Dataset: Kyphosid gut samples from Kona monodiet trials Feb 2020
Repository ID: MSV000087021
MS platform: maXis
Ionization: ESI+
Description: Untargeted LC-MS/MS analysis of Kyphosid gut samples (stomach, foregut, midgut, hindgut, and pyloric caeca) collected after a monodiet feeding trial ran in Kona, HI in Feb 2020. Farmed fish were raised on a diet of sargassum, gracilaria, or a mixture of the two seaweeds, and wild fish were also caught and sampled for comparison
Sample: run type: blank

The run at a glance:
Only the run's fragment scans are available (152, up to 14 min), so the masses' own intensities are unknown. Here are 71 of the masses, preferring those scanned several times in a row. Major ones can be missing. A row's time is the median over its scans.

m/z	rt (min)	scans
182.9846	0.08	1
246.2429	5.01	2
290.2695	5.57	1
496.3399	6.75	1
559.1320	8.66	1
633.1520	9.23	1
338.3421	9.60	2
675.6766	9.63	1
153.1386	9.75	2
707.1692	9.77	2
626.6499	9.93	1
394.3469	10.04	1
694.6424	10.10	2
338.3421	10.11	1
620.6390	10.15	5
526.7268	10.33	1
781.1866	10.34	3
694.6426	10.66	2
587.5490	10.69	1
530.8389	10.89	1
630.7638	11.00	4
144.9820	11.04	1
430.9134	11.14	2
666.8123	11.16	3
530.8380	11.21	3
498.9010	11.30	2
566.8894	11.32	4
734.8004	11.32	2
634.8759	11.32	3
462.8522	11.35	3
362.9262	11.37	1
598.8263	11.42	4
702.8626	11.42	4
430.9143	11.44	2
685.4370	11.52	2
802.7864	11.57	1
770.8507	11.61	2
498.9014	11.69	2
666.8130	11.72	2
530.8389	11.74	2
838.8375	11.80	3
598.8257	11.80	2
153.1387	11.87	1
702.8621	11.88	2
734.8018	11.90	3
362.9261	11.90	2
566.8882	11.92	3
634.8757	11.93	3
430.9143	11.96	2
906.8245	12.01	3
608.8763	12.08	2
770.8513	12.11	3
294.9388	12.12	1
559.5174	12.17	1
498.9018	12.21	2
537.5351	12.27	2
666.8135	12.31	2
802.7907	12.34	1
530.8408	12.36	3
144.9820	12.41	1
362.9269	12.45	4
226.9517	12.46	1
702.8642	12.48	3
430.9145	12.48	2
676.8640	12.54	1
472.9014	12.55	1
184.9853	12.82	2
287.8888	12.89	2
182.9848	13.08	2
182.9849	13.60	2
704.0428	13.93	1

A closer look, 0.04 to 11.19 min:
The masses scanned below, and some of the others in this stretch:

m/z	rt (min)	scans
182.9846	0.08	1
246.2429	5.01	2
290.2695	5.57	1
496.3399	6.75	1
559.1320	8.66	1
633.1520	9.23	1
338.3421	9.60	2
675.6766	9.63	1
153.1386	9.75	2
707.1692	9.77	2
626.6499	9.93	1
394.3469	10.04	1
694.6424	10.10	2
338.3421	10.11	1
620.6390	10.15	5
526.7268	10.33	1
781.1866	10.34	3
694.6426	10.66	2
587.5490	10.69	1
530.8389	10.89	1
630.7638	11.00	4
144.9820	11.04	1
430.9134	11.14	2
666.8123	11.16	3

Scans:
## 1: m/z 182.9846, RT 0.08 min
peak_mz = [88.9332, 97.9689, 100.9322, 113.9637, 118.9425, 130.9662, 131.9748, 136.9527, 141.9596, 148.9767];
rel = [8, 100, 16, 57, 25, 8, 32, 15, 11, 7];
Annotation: Reads as inorganic or metal-containing ion.

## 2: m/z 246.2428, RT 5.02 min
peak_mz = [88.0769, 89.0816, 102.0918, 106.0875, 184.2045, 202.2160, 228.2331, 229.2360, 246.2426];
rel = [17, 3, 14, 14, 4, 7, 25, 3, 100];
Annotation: Ion formula C14H32NO2+; adduct and structure open. Likely class: Fatty Acyls. A better scan would help confirm this.
Assigned peaks: 202.2160 = C12H28NO+ loss of C2H4O; 228.2331 = C14H30NO+ loss of H2O; 246.2426 = precursor

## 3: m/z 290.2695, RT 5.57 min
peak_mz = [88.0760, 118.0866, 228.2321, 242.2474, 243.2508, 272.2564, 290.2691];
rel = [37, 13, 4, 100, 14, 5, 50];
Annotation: Best ion formula, uncertain: C16H36NO3+.
Candidates for C16H36NO3 [M]+, with the chance of each: dodecyl-hydroxy-bis(2-hydroxyethyl)azanium, CCCCCCCCCCCC[N+](O)(CCO)CCO, p=0.43; none of these, p=0.57
Assigned peaks: 88.0760 = C4H10NO+; 118.0866 = C5H12NO2+ loss of C11H24O; 242.2474 = C15H32NO+ loss of CH4O2; 290.2691 = precursor

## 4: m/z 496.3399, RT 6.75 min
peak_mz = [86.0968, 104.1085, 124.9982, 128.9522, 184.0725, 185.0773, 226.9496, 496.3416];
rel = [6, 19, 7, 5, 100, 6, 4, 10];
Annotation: Ion formula C24H51NO7P+; adduct and structure open. Likely class: Glycerophospholipids. A better scan would help confirm this.
Assigned peaks: 86.0968 = C5H12N+; 184.0725 = C5H15NO4P+; 496.3416 = precursor

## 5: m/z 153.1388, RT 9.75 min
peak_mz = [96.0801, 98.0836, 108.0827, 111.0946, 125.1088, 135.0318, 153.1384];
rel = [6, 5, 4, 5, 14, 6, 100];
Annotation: Ion formula C9H17N2+; adduct and structure open. A better scan would help confirm this.

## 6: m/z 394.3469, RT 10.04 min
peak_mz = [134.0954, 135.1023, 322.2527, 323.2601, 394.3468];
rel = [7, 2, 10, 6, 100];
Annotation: [M+H]+ of C28H43N; best candidate, uncertain: DODPA, CC(C)(C)CC(C)(C)c1ccc(Nc2ccc(C(C)(C)CC(C)(C)C)cc2)cc1. Likely class: Benzene and substituted derivatives.
Candidates for C28H43N [M+H]+, with the chance of each: DODPA, CC(C)(C)CC(C)(C)c1ccc(Nc2ccc(C(C)(C)CC(C)(C)C)cc2)cc1, p=0.70; CCCCCC(C)(C)c1ccc(Nc2ccc(C(C)(C)CCCCC)cc2)cc1, p=0.12; CCC(C)(C)C(C)(C)c1ccc(Nc2ccc(C(C)(C)C(C)(C)CC)cc2)cc1, p=0.04; none of these, p=0.14
Assigned peaks: 322.2527 = C23H32N+ loss of C5H12; 323.2601 = C23H33N+•; 394.3468 = precursor

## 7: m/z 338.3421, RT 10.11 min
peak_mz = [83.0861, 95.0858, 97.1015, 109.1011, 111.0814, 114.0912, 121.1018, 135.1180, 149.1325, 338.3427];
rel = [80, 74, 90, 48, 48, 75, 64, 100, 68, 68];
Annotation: Ion formula C22H44NO+; adduct and structure open. Likely class: Fatty Acyls.
Assigned peaks: 83.0861 = C6H11+; 95.0858 = C7H11+; 97.1015 = C7H13+; 109.1011 = C8H13+; 111.0814 = C7H11O+; 114.0912 = C6H12NO+; 121.1018 = C9H13+; 149.1325 = C11H17+; 338.3427 = precursor

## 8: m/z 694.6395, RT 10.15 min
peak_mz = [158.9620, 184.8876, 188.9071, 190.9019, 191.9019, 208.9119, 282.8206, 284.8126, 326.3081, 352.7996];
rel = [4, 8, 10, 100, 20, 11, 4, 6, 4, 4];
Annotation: Reads as inorganic or metal-containing ion.

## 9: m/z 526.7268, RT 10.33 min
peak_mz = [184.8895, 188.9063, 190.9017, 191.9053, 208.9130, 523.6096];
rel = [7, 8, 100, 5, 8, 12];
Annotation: Reads as inorganic or metal-containing ion.

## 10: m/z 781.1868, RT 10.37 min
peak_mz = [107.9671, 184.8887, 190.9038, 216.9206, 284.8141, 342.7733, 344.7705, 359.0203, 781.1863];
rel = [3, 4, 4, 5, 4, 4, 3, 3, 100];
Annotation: Reads as siloxane background ion. A better scan would help confirm this.

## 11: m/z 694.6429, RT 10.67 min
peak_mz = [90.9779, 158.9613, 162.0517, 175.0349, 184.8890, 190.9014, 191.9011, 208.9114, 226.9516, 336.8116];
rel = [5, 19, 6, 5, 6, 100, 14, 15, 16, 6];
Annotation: Reads as inorganic or metal-containing ion.

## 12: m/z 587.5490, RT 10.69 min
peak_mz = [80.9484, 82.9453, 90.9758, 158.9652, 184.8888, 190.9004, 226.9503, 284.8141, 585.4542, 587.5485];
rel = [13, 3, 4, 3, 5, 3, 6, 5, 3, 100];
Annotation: Reads as inorganic or metal-containing ion.

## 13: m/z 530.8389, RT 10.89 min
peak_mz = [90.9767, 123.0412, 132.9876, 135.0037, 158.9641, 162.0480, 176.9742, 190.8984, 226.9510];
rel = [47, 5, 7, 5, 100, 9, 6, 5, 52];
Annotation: Likely salt cluster ion: C5H9O12Cl2Na7K+.

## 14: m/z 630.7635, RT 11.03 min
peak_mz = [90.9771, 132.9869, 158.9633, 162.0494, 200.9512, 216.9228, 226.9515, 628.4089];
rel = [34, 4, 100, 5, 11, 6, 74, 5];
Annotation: Reads as inorganic or metal-containing ion.

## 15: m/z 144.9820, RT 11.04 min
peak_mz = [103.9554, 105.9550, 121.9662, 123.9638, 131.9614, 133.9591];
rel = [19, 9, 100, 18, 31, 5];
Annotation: Reads as inorganic or metal-containing ion.

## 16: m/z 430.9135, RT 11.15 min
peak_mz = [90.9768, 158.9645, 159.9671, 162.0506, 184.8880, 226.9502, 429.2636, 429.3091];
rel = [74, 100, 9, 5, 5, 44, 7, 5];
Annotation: Reads as salt cluster ion.

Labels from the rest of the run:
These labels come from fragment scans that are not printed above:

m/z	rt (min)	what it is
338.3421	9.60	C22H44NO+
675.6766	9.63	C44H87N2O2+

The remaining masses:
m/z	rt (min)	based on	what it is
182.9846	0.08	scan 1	probably an inorganic or metal-containing ion
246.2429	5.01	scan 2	probably C14H32NO2+
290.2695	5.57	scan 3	tentatively C16H36NO3+
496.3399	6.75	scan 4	probably C24H51NO7P+
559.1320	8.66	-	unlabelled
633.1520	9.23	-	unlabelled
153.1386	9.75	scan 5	probably C9H17N2+
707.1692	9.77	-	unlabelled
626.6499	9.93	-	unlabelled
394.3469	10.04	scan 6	tentatively DODPA, C28H43N [M+H]+, usually a lab contaminant
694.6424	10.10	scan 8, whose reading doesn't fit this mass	unlabelled
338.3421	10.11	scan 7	C22H44NO+
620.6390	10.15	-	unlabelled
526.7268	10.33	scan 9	probably an inorganic or metal-containing ion
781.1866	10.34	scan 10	probably a siloxane background ion
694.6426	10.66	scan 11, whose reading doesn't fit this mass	unlabelled
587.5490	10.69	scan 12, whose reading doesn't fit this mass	unlabelled
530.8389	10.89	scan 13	probably a salt cluster ion
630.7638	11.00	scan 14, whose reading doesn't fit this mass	unlabelled
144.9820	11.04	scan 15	probably an inorganic or metal-containing ion
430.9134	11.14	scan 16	probably a salt cluster ion
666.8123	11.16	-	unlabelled